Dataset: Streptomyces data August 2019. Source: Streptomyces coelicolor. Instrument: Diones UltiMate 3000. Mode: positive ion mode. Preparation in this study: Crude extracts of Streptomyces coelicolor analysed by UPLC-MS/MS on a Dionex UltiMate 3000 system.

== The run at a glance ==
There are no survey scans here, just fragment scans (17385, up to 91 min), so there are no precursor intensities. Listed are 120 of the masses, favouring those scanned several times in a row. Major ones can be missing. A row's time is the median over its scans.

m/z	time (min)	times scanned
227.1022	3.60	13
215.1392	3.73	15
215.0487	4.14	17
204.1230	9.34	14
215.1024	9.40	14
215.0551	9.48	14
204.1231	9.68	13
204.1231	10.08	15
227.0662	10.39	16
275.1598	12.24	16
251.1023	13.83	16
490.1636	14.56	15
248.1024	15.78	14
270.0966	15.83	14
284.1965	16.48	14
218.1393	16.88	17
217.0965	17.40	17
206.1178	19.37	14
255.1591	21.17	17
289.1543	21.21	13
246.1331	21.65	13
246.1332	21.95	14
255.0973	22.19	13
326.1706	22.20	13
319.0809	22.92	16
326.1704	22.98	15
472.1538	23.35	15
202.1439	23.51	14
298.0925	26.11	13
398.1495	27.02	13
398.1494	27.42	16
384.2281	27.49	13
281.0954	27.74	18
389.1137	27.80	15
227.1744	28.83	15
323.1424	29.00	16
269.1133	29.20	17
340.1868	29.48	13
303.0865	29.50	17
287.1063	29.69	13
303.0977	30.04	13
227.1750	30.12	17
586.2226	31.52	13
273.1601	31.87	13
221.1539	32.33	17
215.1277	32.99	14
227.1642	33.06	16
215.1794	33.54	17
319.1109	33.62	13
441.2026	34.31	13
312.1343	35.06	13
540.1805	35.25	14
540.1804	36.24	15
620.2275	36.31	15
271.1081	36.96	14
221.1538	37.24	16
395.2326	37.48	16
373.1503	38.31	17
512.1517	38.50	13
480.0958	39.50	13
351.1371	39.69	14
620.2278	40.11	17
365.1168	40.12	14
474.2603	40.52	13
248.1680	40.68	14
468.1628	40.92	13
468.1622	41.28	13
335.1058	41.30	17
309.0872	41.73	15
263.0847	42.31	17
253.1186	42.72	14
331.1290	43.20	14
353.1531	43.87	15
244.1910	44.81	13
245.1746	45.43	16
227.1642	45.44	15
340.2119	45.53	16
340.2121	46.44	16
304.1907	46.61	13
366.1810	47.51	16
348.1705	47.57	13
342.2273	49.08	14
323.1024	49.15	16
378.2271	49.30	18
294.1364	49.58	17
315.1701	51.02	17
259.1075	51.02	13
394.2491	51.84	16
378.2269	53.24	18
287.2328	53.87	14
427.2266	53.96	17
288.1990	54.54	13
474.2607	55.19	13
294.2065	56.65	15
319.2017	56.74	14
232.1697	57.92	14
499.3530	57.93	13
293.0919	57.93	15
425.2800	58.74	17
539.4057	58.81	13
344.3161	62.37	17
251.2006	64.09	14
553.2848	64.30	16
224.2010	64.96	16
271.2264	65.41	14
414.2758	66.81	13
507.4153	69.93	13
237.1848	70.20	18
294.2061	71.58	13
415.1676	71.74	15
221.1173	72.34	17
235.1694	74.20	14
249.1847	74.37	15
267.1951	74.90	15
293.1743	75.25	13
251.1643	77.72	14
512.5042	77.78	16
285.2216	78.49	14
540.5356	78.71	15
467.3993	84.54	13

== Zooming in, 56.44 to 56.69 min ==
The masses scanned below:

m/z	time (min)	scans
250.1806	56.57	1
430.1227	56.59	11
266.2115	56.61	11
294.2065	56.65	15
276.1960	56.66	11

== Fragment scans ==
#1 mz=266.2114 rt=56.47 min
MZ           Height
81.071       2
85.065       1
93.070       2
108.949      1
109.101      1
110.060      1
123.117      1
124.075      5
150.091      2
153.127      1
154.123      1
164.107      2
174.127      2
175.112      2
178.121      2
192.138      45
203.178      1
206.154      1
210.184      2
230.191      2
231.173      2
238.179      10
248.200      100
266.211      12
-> Likely formula C16H27NO2 ([M+H]+, ion C16H28NO2+). Confidence 0.96.
Fragment ions:
- 124.075 C7H10NO+ (C9H18O lost)
- 192.138 C12H18NO+ (C4H10O lost)
- 238.179 C14H24NO2+ (C2H4 lost)
- 248.200 C16H26NO+ (H2O lost)
- 266.211 C16H28NO2+ (precursor)

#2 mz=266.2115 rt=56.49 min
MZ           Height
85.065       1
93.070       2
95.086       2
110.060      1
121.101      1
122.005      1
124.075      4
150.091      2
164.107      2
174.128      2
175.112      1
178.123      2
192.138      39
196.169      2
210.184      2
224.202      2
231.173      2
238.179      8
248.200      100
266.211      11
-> Likely formula C16H27NO2 ([M+H]+, ion C16H28NO2+). Confidence 0.96.
Fragment ions:
- 192.138 C12H18NO+ (C4H10O lost)
- 238.179 C14H24NO2+ (C2H4 lost)
- 248.200 C16H26NO+ (H2O lost)
- 266.211 C16H28NO2+ (precursor)

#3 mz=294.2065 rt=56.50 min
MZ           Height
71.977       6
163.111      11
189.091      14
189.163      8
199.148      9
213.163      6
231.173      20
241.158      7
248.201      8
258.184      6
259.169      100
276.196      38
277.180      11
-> The ion is C17H28NO3+. Confidence 0.99.
Fragment ions:
- 163.111 C11H15O+ (C6H13NO2 lost)
- 189.163 C14H21+ (C3H7NO3 lost)
- 199.148 C15H19+
- 213.163 C16H21+
- 231.173 C16H23O+ (CH5NO2 lost)
- 241.158 C17H21O+ (2 H2O + NH3 lost)
- 248.201 C16H26NO+ (CH2O2 lost)
- 258.184 C17H24NO+ (2 H2O lost)
- 259.169 C17H23O2+ (H2O + NH3 lost)
- 276.196 C17H26NO2+ (H2O lost)
- 277.180 C17H25O3+ (NH3 lost)

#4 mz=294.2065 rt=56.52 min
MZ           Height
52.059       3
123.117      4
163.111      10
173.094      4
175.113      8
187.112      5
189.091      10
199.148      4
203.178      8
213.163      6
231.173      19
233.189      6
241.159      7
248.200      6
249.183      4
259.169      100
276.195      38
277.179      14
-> The ion is C17H28NO3+. Confidence 0.99.
Fragment ions:
- 123.117 C9H15+ (C8H13NO3 lost)
- 163.111 C11H15O+ (C6H13NO2 lost)
- 175.113 C12H15O+ (C5H13NO2 lost)
- 199.148 C15H19+
- 203.178 C15H23+ (C2H5NO3 lost)
- 213.163 C16H21+
- 231.173 C16H23O+ (CH5NO2 lost)
- 233.189 C16H25O+ (CH3NO2 lost)
- 241.159 C17H21O+ (2 H2O + NH3 lost)
- 248.200 C16H26NO+ (CH2O2 lost)
- 249.183 C16H25O2+ (CH3NO lost)
- 259.169 C17H23O2+ (H2O + NH3 lost)
- 276.195 C17H26NO2+ (H2O lost)
- 277.179 C17H25O3+ (NH3 lost)

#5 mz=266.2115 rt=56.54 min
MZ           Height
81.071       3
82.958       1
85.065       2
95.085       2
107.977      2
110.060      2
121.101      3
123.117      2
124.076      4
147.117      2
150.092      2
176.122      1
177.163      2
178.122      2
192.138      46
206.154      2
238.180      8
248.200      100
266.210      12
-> Likely formula C16H27NO2 ([M+H]+, ion C16H28NO2+). Confidence 0.96.
Fragment ions:
- 192.138 C12H18NO+ (C4H10O lost)
- 238.180 C14H24NO2+ (C2H4 lost)
- 248.200 C16H26NO+ (H2O lost)
- 266.210 C16H28NO2+ (precursor)

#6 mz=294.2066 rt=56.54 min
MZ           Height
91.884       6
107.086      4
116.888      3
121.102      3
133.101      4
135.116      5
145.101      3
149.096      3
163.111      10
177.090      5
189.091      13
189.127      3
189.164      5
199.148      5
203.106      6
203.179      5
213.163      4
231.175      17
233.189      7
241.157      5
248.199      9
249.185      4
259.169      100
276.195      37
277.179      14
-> The ion is C17H28NO3+. Confidence 0.99.
Fragment ions:
- 135.116 C10H15+ (C7H13NO3 lost)
- 163.111 C11H15O+ (C6H13NO2 lost)
- 177.090 C11H13O2+ (C6H15NO lost)
- 189.164 C14H21+ (C3H7NO3 lost)
- 199.148 C15H19+
- 203.179 C15H23+ (C2H5NO3 lost)
- 213.163 C16H21+
- 231.175 C16H23O+ (CH5NO2 lost)
- 233.189 C16H25O+ (CH3NO2 lost)
- 241.157 C17H21O+ (2 H2O + NH3 lost)
- 248.199 C16H26NO+ (CH2O2 lost)
- 249.185 C16H25O2+ (CH3NO lost)
- 259.169 C17H23O2+ (H2O + NH3 lost)
- 276.195 C17H26NO2+ (H2O lost)
- 277.179 C17H25O3+ (NH3 lost)

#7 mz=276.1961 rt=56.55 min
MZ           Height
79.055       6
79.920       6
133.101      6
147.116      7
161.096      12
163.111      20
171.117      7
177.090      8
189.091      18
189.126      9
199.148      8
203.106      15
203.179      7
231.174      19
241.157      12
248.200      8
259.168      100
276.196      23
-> Tentative composition C17H26NO2+. Confidence 0.77.
Fragment ions:
- 79.055 C6H7+ (C11H19NO2 lost)
- 133.101 C10H13+ (C7H13NO2 lost)
- 147.116 C11H15+ (C6H11NO2 lost)
- 161.096 C11H13O+ (C6H13NO lost)
- 163.111 C11H15O+ (C6H11NO lost)
- 171.117 C13H15+ (C4H11NO2 lost)
- 177.090 C11H13O2+ (C6H13N lost)
- 189.091 C12H13O2+ (C5H13N lost)
- 189.126 C13H17O+ (C4H9NO lost)
- 199.148 C15H19+ (C2H7NO2 lost)
- 203.106 C13H15O2+ (C4H11N lost)
- 203.179 C15H23+ (C2H3NO2 lost)
- 231.174 C16H23O+ (CH3NO lost)
- 241.157 C17H21O+ (H2O + NH3 lost)
- 248.200 C16H26NO+ (CO lost)
- 259.168 C17H23O2+ (NH3 lost)
- 276.196 C17H26NO2+ (precursor)

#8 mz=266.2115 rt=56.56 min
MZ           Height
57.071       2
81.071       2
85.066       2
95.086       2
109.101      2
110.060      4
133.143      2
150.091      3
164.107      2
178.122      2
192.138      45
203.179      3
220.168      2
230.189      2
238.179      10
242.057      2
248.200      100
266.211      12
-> Likely formula C16H27NO2 ([M+H]+, ion C16H28NO2+). Confidence 0.96.
Fragment ions:
- 110.060 C6H8NO+ (C10H20O lost)
- 192.138 C12H18NO+ (C4H10O lost)
- 238.179 C14H24NO2+ (C2H4 lost)
- 248.200 C16H26NO+ (H2O lost)
- 266.211 C16H28NO2+ (precursor)

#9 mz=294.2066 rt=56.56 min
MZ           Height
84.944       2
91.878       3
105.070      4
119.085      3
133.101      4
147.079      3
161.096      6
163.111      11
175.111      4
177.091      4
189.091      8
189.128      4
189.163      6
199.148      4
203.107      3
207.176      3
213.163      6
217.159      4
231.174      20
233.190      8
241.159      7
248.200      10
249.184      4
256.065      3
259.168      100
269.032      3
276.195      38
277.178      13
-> The ion is C17H28NO3+. Confidence 0.99.
Fragment ions:
- 105.070 C8H9+ (C9H19NO3 lost)
- 133.101 C10H13+ (C7H15NO3 lost)
- 161.096 C11H13O+ (C6H15NO2 lost)
- 163.111 C11H15O+ (C6H13NO2 lost)
- 175.111 C12H15O+ (C5H13NO2 lost)
- 177.091 C11H13O2+ (C6H15NO lost)
- 189.163 C14H21+ (C3H7NO3 lost)
- 213.163 C16H21+
- 231.174 C16H23O+ (CH5NO2 lost)
- 233.190 C16H25O+ (CH3NO2 lost)
- 241.159 C17H21O+ (2 H2O + NH3 lost)
- 248.200 C16H26NO+ (CH2O2 lost)
- 249.184 C16H25O2+ (CH3NO lost)
- 259.168 C17H23O2+ (H2O + NH3 lost)
- 276.195 C17H26NO2+ (H2O lost)
- 277.178 C17H25O3+ (NH3 lost)

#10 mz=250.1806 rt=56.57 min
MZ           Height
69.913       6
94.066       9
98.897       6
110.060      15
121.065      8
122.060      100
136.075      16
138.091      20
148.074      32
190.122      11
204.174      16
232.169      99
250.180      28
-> Likely formula C15H23NO2 ([M+H]+, ion C15H24NO2+). Confidence 0.92.
Fragment ions:
- 94.066 C6H8N+ (C9H16O2 lost)
- 110.060 C6H8NO+ (C9H16O lost)
- 121.065 C8H9O+ (C7H15NO lost)
- 122.060 C7H8NO+ (C8H16O lost)
- 136.075 C8H10NO+ (C7H14O lost)
- 138.091 C8H12NO+ (C7H12O lost)
- 148.074 C9H10NO+ (C6H14O lost)
- 190.122 C12H16NO+ (C3H8O lost)
- 204.174 C14H22N+ (CH2O2 lost)
- 232.169 C15H22NO+ (H2O lost)
- 250.180 C15H24NO2+ (precursor)

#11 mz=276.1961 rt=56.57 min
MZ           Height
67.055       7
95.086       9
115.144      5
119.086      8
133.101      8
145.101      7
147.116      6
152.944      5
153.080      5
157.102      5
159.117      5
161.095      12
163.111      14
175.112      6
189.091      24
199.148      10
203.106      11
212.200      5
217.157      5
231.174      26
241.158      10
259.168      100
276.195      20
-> Tentative composition C17H26NO2+. Confidence 0.56.
Fragment ions:
- 67.055 C5H7+
- 95.086 C7H11+ (C10H15NO2 lost)
- 119.086 C9H11+ (C8H15NO2 lost)
- 133.101 C10H13+ (C7H13NO2 lost)
- 145.101 C11H13+ (C6H13NO2 lost)
- 147.116 C11H15+ (C6H11NO2 lost)
- 157.102 C12H13+ (C5H13NO2 lost)
- 159.117 C12H15+ (C5H11NO2 lost)
- 161.095 C11H13O+ (C6H13NO lost)
- 163.111 C11H15O+ (C6H11NO lost)
- 175.112 C12H15O+ (C5H11NO lost)
- 189.091 C12H13O2+ (C5H13N lost)
- 199.148 C15H19+ (C2H7NO2 lost)
- 203.106 C13H15O2+ (C4H11N lost)
- 217.157 C15H21O+ (C2H5NO lost)
- 231.174 C16H23O+ (CH3NO lost)
- 241.158 C17H21O+ (H2O + NH3 lost)
- 259.168 C17H23O2+ (NH3 lost)
- 276.195 C17H26NO2+ (precursor)

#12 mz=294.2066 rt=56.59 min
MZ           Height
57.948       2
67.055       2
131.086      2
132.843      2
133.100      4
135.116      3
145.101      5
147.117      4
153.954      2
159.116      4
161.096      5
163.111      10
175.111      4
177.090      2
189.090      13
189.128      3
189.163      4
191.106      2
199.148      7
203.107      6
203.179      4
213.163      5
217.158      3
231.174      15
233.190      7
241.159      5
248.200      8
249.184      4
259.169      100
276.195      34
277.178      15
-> The ion is C17H28NO3+. Confidence 0.99.
Fragment ions:
- 145.101 C11H13+ (C6H15NO3 lost)
- 159.116 C12H15+ (C5H13NO3 lost)
- 161.096 C11H13O+ (C6H15NO2 lost)
- 163.111 C11H15O+ (C6H13NO2 lost)
- 199.148 C15H19+
- 213.163 C16H21+
- 231.174 C16H23O+ (CH5NO2 lost)
- 233.190 C16H25O+ (CH3NO2 lost)
- 241.159 C17H21O+ (2 H2O + NH3 lost)
- 248.200 C16H26NO+ (CH2O2 lost)
- 249.184 C16H25O2+ (CH3NO lost)
- 259.169 C17H23O2+ (H2O + NH3 lost)
- 276.195 C17H26NO2+ (H2O lost)
- 277.178 C17H25O3+ (NH3 lost)

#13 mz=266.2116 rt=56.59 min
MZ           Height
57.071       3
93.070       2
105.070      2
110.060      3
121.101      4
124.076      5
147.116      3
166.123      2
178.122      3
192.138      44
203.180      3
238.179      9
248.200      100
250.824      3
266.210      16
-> Likely formula C16H27NO2 ([M+H]+, ion C16H28NO2+). Confidence 0.96.
Fragment ions:
- 124.076 C7H10NO+ (C9H18O lost)
- 192.138 C12H18NO+ (C4H10O lost)
- 238.179 C14H24NO2+ (C2H4 lost)
- 248.200 C16H26NO+ (H2O lost)
- 266.210 C16H28NO2+ (precursor)

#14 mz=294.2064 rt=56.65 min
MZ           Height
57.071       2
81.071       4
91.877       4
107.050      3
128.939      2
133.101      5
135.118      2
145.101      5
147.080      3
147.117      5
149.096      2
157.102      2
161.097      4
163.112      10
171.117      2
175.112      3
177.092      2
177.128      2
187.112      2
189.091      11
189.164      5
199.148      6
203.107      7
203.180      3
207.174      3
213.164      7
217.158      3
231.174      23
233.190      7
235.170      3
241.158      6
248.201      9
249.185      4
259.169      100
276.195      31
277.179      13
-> The ion is C17H28NO3+. Confidence 0.99.
Fragment ions:
- 81.071 C6H9+
- 133.101 C10H13+ (C7H15NO3 lost)
- 145.101 C11H13+ (C6H15NO3 lost)
- 147.117 C11H15+ (C6H13NO3 lost)
- 163.112 C11H15O+ (C6H13NO2 lost)
- 189.164 C14H21+ (C3H7NO3 lost)
- 199.148 C15H19+
- 213.164 C16H21+
- 231.174 C16H23O+ (CH5NO2 lost)
- 233.190 C16H25O+ (CH3NO2 lost)
- 241.158 C17H21O+ (2 H2O + NH3 lost)
- 248.201 C16H26NO+ (CH2O2 lost)
- 259.169 C17H23O2+ (H2O + NH3 lost)
- 276.195 C17H26NO2+ (H2O lost)
- 277.179 C17H25O3+ (NH3 lost)

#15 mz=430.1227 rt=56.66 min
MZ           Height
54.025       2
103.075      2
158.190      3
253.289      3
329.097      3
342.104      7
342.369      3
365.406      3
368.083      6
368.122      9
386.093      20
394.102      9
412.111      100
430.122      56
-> Candidate ion formulas, none certain: C24H20N3O3S+ 0.25. Mass differences fit H2O to 412.111.

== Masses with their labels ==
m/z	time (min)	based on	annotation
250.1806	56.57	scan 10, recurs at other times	probably C15H23NO2 [M+H]+ (perhaps background, or a peak's tail)
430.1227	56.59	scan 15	unknown
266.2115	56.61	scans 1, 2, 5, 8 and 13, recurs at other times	probably C16H27NO2 [M+H]+ (perhaps background, or a peak's tail)
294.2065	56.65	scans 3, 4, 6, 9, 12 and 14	C17H28NO3+
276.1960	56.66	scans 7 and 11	tentatively C17H26NO2+